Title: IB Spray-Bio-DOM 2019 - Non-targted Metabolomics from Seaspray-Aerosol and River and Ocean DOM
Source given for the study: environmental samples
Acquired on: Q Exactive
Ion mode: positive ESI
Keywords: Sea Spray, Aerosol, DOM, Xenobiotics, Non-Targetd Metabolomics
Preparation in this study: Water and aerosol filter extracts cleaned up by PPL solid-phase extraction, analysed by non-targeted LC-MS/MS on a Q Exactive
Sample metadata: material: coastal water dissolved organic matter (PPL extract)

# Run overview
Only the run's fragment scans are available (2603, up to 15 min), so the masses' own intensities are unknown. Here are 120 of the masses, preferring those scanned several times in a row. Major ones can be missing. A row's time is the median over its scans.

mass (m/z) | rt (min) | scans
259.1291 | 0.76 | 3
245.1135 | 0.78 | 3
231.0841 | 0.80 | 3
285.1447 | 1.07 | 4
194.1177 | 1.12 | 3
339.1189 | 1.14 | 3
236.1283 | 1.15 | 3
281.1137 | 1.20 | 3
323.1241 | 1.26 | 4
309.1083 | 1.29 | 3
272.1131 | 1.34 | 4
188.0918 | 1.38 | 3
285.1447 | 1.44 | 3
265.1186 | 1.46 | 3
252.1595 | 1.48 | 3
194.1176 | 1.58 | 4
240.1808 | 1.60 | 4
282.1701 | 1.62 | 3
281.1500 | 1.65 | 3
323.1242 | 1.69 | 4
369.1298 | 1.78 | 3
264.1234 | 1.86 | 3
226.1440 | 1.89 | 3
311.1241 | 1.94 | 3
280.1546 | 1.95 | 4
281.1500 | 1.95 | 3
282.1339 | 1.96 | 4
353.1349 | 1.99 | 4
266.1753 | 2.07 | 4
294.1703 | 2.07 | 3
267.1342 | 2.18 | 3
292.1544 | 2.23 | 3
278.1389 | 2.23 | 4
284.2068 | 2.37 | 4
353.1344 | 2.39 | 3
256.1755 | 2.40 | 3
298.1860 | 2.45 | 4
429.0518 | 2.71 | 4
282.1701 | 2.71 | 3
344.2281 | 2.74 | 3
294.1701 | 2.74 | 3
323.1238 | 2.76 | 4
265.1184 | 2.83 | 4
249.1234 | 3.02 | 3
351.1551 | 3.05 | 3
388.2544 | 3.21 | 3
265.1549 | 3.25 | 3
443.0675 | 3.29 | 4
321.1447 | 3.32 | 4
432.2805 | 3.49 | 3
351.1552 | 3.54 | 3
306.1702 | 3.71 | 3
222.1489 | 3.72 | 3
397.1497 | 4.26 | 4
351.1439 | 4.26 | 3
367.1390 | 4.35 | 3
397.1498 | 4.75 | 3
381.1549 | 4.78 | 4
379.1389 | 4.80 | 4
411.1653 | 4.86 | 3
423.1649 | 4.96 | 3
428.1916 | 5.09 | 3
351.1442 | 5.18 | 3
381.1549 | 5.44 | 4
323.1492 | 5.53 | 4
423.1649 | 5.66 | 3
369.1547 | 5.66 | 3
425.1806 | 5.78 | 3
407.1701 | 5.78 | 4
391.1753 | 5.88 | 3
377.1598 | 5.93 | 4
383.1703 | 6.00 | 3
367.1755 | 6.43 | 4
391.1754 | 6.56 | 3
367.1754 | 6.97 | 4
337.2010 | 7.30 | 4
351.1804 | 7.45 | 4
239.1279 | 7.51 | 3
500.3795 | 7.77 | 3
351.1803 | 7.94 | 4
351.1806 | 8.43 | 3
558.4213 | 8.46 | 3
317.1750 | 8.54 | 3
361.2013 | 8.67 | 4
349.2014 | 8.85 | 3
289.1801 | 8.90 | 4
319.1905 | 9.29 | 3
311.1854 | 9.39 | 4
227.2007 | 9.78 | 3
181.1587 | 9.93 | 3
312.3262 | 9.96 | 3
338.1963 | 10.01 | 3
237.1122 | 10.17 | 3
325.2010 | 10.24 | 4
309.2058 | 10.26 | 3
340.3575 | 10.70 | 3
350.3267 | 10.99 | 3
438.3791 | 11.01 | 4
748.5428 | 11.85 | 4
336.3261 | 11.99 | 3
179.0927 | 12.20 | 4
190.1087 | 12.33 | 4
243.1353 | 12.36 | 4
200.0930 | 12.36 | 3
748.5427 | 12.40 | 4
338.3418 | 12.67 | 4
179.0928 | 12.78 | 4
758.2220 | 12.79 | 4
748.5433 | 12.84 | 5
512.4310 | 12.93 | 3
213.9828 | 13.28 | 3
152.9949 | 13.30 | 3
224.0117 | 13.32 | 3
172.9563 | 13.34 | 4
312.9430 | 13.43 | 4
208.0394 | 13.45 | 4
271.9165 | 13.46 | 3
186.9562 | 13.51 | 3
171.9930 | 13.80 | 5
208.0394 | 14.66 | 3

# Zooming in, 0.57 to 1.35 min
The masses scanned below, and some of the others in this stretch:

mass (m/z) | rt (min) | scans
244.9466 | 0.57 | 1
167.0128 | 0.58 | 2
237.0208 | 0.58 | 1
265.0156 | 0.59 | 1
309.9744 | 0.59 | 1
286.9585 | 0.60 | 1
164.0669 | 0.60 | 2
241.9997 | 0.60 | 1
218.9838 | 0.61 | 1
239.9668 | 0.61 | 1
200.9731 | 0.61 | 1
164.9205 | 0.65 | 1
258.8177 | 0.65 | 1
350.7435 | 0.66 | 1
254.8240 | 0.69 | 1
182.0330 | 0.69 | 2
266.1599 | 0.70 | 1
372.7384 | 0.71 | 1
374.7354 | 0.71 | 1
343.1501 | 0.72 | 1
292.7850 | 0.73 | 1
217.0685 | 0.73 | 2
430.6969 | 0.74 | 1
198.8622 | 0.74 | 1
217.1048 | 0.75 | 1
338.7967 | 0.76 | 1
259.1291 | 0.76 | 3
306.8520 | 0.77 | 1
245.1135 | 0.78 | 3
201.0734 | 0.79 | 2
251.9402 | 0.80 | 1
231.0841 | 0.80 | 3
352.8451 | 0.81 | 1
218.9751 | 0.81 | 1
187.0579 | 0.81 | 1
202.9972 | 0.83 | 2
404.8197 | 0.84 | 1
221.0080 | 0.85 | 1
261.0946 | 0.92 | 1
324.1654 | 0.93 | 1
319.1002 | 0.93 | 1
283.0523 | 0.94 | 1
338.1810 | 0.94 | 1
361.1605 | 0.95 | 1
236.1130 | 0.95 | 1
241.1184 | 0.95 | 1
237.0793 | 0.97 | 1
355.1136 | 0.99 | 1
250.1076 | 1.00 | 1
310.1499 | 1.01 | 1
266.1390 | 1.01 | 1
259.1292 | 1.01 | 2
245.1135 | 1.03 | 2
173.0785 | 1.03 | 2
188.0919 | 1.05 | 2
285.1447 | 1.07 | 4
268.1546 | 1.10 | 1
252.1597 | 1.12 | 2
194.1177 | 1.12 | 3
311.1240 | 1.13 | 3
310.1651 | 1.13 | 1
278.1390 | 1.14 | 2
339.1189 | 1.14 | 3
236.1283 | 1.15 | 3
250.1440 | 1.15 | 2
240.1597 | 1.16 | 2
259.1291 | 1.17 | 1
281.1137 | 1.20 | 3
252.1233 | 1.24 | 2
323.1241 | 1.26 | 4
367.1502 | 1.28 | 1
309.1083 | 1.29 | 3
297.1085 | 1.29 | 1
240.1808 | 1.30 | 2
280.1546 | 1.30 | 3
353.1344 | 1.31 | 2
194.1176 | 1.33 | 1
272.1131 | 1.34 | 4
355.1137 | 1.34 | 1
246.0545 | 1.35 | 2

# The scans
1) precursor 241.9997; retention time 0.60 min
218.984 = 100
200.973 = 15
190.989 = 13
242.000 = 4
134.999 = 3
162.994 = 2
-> Likely inorganic or metal-containing ion.

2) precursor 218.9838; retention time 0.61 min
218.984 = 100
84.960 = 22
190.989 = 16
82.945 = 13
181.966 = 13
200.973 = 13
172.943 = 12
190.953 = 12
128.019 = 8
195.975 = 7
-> Likely inorganic or metal-containing ion.

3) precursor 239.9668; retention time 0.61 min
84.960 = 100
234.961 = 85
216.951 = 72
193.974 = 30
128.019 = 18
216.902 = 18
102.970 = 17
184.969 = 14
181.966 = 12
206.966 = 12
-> Likely inorganic or metal-containing ion.

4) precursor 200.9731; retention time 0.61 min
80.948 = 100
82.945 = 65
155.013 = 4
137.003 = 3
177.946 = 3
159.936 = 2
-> Likely inorganic or metal-containing ion.

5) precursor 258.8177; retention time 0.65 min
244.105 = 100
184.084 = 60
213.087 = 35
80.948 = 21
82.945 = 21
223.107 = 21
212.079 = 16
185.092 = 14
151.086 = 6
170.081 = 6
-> Likely inorganic or metal-containing ion. This scan alone may not settle the call.

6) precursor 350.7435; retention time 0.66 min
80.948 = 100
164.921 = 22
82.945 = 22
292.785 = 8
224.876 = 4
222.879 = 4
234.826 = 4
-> Likely inorganic or metal-containing ion.

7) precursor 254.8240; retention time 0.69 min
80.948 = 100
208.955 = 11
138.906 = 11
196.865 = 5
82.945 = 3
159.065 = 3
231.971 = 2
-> Likely inorganic or metal-containing ion.

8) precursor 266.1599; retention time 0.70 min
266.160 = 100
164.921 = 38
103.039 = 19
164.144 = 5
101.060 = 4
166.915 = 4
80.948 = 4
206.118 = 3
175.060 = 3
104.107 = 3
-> Best ion formula, uncertain: C11H24NO6+. This spectrum alone may not be enough to confirm it.

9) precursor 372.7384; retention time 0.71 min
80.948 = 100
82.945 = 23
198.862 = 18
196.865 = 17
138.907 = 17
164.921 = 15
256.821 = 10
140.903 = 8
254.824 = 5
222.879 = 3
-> Likely inorganic or metal-containing ion.

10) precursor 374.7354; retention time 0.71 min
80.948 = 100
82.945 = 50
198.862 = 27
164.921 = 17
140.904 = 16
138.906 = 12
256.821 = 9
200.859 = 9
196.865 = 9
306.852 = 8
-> Likely inorganic or metal-containing ion.

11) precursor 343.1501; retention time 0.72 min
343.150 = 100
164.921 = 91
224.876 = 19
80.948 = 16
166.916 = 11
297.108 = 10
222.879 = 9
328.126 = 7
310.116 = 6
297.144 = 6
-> C15H23N2O7+; most likely C15H22N2O7 as [M+H]+. No structure assigned. Much of the strong signal is not assigned to this ion.

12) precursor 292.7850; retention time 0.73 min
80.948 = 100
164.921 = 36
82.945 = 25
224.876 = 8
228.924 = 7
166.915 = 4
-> Likely inorganic or metal-containing ion.

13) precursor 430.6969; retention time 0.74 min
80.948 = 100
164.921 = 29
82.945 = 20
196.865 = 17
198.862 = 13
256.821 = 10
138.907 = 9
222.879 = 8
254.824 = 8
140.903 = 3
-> Likely inorganic or metal-containing ion.

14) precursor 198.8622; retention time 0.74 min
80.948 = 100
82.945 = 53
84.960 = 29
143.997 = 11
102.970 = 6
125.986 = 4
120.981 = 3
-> Likely inorganic or metal-containing ion.

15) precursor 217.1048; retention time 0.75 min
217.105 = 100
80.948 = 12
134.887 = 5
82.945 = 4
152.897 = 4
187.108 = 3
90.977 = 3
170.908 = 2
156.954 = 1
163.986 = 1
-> Likely inorganic or metal-containing ion. This scan alone may not settle the call.

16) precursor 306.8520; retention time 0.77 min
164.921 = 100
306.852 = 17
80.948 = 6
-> Likely inorganic or metal-containing ion.

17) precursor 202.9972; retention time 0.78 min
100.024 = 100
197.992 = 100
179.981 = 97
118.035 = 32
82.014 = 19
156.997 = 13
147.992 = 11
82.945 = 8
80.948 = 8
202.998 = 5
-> Probably not a sample metabolite as such: magnesium adduct ion, MgC4H7N2O4S+.

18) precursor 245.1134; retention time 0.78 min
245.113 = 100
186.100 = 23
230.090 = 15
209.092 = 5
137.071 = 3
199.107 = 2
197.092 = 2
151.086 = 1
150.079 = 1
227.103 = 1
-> Likely Palythine, COC1=C(NCC(=O)O)CC(O)(CO)CC1=N (C10H16N2O5, [M+H]+). Likely class: Carboxylic acids and derivatives.
Fragment ions:
137.071: C7H9N2O+
151.086: C8H11N2O+
197.092: C9H13N2O3+
199.107: C9H15N2O3+
209.092: C10H13N2O3+
227.103: C10H15N2O4+
230.090: C9H14N2O5+•
245.113: C10H17N2O5+ precursor
Possible structures for C10H16N2O5 [M+H]+ (probability):
0.79 Palythine, COC1=C(NCC(=O)O)CC(O)(CO)CC1=N
0.21 other

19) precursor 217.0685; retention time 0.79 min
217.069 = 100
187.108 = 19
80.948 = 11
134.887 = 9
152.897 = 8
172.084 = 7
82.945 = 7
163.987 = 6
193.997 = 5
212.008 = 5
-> Likely inorganic or metal-containing ion. This scan alone may not settle the call.

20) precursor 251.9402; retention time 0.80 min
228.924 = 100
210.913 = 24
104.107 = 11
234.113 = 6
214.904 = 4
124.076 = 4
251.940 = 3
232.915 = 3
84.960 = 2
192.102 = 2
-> Likely inorganic or metal-containing ion.

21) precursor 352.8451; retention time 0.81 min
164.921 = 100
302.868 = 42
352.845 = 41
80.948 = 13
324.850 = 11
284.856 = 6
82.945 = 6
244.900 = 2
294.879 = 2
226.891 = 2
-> Likely inorganic or metal-containing ion.

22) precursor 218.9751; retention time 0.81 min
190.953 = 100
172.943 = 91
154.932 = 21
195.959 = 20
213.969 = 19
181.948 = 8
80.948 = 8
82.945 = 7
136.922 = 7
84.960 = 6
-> Likely inorganic or metal-containing ion.

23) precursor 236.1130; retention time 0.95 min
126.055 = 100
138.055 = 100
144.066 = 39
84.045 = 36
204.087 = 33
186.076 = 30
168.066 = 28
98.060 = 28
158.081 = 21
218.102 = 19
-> [M+H]+ of C9H17NO6; probably Methyl 2-acetamido-2-deoxy-glucopyranoside, COC1OC(CO)C(O)C(O)C1NC(C)=O or a near isomer.
Fragment ions:
84.045: C4H6NO+
98.060: C5H8NO+
126.055: C6H8NO2+
138.055: C7H8NO2+
144.066: C6H10NO3+
158.081: C7H12NO3+
168.066: C8H10NO3+
186.076: C8H12NO4+
204.087: C8H14NO5+
218.102: C9H16NO5+

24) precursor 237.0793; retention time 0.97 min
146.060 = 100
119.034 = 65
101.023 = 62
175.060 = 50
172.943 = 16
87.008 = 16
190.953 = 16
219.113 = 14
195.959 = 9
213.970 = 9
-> Low-mass fragments fit 119.034 C4H7O4+, 101.023 C4H5O3+, 87.008 C3H3O3+.

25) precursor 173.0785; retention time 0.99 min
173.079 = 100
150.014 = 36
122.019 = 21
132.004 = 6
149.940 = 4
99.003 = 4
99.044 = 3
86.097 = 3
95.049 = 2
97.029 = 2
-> Best ion formula, uncertain: C6H14NaO4+.

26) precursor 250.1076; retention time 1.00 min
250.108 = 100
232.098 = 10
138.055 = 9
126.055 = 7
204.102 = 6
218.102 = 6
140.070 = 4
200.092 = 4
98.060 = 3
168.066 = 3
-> C13H16NO4+; most likely C13H15NO4 as [M+H]+. No structure assigned.
Fragment ions:
98.060: C5H8NO+
126.055: C6H8NO2+
138.055: C7H8NO2+
140.070: C7H10NO2+
168.066: C8H10NO3+
200.092: C9H14NO4+
204.102: C12H14NO2+
232.098: C13H14NO3+
250.108: C13H16NO4+ precursor

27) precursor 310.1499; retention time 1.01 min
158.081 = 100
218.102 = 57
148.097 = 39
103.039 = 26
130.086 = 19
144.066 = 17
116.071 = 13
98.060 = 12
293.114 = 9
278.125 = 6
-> C12H24NO8+; most likely C12H23NO8 as [M+H]+. No structure assigned.
Fragment ions:
98.060: C5H8NO+
103.039: C4H7O3+
116.071: C5H10NO2+
130.086: C6H12NO2+
144.066: C6H10NO3+
148.097: C6H14NO3+
158.081: C7H12NO3+
218.102: C9H16NO5+
Possible structures for C12H23NO8 [M+H]+ (probability):
0.07 COC1OC(CC2(CO)NCC(O)C2O)C(O)C(O)C1O
0.05 COC1OC(CN2CC(O)C(O)C2CO)C(O)C(O)C1O
0.88 other

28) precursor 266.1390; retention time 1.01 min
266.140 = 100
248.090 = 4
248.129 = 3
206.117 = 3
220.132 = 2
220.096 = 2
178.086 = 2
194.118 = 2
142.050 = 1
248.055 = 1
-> Best ion formula, uncertain: C14H20NO4+.
Fragment ions:
142.050: C6H8NO3+
178.086: C10H12NO2+
194.118: C11H16NO2+
206.117: C12H16NO2+
220.096: C12H14NO3+
248.129: C14H18NO3+
266.140: C14H20NO4+ precursor

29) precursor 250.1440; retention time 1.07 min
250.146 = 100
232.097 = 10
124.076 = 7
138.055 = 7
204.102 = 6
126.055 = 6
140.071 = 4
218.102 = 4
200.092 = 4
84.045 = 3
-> Losses from the precursor: C2H6O to 204.102. Low-mass fragments fit 140.071 C7H10NO2+, 138.055 C7H8NO2+, 126.055 C6H8NO2+, 124.076 C7H10NO+, 84.045 C4H6NO+. Commonly read as 84.045 (glutamate or glutamine fragment), though other structures fit.

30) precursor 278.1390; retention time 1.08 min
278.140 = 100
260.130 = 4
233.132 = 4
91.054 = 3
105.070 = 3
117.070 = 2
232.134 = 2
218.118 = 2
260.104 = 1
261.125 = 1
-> C15H20NO4+; most likely C15H19NO4 as [M+H]+. No structure assigned.
Fragment ions:
91.054: C7H7+
105.070: C8H9+
117.070: C9H9+
218.118: C13H16NO2+
232.134: C14H18NO2+
260.104: C15H16O4+•
278.140: C15H20NO4+ precursor
Possible structures for C15H19NO4 [M+H]+ (probability):
0.15 1-benzyl-4-(carboxymethyl)piperidine-4-carboxylic acid, O=C(O)CC1(C(=O)O)CCN(Cc2ccccc2)CC1
0.85 other

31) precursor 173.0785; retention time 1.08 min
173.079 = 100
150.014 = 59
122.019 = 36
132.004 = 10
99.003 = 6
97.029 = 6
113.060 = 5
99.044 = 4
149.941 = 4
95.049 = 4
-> Best ion formula, uncertain: C6H14NaO4+. Much of the strong signal is not assigned to this ion.

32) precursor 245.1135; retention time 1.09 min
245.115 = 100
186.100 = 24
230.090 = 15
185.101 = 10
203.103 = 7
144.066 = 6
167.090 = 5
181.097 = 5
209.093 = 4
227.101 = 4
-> Tentatively palythine, COC1C(=N)CC(O)(CO)CC1=NCC(=O)O (C10H16N2O5, [M+H]+). Likely class: Carboxylic acids and derivatives.
Fragment ions:
144.066: C6H10NO3+
181.097: C9H13N2O2+
203.103: C8H15N2O4+
230.090: C9H14N2O5+•
245.115: C10H17N2O5+ precursor
Possible structures for C10H16N2O5 [M+H]+ (probability):
0.66 palythine, COC1C(=N)CC(O)(CO)CC1=NCC(=O)O
0.34 other

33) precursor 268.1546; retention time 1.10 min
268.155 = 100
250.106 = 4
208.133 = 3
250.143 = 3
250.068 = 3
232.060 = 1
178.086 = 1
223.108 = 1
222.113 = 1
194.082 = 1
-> Composition C14H22NO4+; not identified further. This ion alone may not settle the call.
Fragment ions:
178.086: C10H12NO2+
194.082: C10H12NO3+
208.133: C12H18NO2+
222.113: C12H16NO3+
250.143: C14H20NO3+
268.155: C14H22NO4+ precursor

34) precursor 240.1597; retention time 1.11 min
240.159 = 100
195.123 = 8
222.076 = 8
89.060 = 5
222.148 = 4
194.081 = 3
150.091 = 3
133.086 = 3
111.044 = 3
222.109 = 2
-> Best ion formula, uncertain: C13H22NO3+. This scan alone may not settle the call.

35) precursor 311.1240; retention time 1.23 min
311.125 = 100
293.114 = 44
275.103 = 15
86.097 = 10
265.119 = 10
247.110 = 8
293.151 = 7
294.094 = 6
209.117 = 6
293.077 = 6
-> C14H19N2O6+; most likely C14H18N2O6 as [M+H]+. No structure assigned.
Fragment ions:
86.097: C5H12N+
209.117: C12H17O3+
265.119: C13H17N2O4+
275.103: C14H15N2O4+
293.114: C14H17N2O5+
311.125: C14H19N2O6+ precursor

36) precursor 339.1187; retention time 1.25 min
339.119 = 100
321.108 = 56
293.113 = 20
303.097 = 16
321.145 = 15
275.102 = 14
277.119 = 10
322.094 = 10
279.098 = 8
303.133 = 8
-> C15H19N2O7+; most likely C15H18N2O7 as [M+H]+. No structure assigned.
Fragment ions:
275.102: C14H15N2O4+
277.119: C14H17N2O4+
279.098: C13H15N2O5+
293.113: C14H17N2O5+
321.108: C15H17N2O6+
339.119: C15H19N2O7+ precursor

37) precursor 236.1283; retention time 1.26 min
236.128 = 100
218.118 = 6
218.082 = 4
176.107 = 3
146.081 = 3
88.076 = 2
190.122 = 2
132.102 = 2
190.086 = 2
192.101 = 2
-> C13H18NO3+; most likely C13H17NO3 as [M+H]+. No structure assigned.
Fragment ions:
88.076: C4H10NO+
132.102: C6H14NO2+
146.081: C6H12NO3+
176.107: C11H14NO+
190.086: C11H12NO2+
190.122: C12H16NO+
218.118: C13H16NO2+
236.128: C13H18NO3+ precursor

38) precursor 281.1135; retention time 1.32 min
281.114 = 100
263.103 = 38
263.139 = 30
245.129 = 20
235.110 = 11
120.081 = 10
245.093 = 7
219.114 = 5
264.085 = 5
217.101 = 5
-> Composition C13H17N2O5+; not identified further. This scan alone may not settle the call.

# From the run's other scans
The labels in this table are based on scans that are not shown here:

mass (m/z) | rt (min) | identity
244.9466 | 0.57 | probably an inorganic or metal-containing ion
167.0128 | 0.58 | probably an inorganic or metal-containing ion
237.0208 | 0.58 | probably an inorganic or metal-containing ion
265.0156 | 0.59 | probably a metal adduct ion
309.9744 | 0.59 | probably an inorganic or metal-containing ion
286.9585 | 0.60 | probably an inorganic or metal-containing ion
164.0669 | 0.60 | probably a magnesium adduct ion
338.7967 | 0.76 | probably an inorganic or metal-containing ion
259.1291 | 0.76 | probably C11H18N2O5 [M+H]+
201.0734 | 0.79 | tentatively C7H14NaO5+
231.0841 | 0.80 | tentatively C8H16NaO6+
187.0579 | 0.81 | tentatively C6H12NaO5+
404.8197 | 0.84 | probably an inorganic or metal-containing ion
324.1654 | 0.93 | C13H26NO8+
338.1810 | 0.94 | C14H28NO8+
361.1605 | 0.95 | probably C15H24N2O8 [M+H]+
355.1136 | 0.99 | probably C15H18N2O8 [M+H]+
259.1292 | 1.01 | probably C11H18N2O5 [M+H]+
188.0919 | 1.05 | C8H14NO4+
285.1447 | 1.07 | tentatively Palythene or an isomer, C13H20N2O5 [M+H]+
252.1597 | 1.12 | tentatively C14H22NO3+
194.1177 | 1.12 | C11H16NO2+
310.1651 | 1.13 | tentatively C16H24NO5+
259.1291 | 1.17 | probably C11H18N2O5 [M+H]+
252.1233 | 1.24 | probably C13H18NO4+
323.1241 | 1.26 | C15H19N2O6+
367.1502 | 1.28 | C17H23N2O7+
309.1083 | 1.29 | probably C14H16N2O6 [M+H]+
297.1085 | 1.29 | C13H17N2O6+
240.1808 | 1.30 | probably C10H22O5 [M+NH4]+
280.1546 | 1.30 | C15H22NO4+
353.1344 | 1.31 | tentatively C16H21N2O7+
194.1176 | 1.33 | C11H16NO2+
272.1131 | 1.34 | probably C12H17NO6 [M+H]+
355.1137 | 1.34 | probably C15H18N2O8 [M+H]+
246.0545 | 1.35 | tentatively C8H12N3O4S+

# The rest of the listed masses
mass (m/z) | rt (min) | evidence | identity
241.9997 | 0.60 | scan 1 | probably an inorganic or metal-containing ion
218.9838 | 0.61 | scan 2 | probably an inorganic or metal-containing ion
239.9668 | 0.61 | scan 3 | probably an inorganic or metal-containing ion
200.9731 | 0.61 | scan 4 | probably an inorganic or metal-containing ion
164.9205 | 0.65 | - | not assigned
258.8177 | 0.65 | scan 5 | probably an inorganic or metal-containing ion
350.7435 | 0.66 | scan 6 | probably an inorganic or metal-containing ion
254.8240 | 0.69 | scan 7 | probably an inorganic or metal-containing ion
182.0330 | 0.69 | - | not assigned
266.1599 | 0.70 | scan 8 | tentatively C11H24NO6+
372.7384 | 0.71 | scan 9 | probably an inorganic or metal-containing ion
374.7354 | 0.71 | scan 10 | probably an inorganic or metal-containing ion
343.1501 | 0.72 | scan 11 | probably C15H22N2O7 [M+H]+ (the spectrum may be mixed)
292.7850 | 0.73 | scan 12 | probably an inorganic or metal-containing ion
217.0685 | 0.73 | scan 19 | probably an inorganic or metal-containing ion
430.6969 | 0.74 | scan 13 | probably an inorganic or metal-containing ion
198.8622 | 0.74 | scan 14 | probably an inorganic or metal-containing ion
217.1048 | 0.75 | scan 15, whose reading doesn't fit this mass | not assigned
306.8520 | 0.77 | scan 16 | probably an inorganic or metal-containing ion
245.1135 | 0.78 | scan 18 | likely Palythine, C10H16N2O5 [M+H]+
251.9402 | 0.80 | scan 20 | probably an inorganic or metal-containing ion
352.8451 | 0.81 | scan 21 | probably an inorganic or metal-containing ion
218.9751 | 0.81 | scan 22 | probably an inorganic or metal-containing ion
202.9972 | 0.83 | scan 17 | probably a magnesium adduct ion
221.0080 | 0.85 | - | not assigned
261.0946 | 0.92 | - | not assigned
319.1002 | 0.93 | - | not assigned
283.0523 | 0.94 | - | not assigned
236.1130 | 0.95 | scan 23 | likely Methyl 2-acetamido-2-deoxy-glucopyranoside or an isomer, C9H17NO6 [M+H]+
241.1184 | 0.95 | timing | probably [M+H-H2O]+ of the molecule that gives 259.1292 (C11H18N2O5)
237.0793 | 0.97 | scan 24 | not assigned
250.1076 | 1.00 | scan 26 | probably C13H15NO4 [M+H]+
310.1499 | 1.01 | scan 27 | probably C12H23NO8 [M+H]+
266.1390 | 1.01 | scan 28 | tentatively C14H20NO4+
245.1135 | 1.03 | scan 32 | tentatively palythine, C10H16N2O5 [M+H]+
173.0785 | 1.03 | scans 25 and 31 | tentatively C6H14NaO4+
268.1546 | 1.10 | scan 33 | probably C14H22NO4+
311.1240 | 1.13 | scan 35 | probably C14H18N2O6 [M+H]+
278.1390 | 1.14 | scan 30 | probably C15H19NO4 [M+H]+
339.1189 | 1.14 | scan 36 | probably C15H18N2O7 [M+H]+
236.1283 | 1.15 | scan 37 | probably C13H17NO3 [M+H]+
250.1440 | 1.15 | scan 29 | not assigned
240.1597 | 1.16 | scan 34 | tentatively C13H22NO3+
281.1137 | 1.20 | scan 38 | probably C13H17N2O5+

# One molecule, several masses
- At 1.01 min, 2 masses probably come from one molecule, C11H18N2O5: 259.1292 [M+H]+ and 241.1184 [M+H-H2O]+.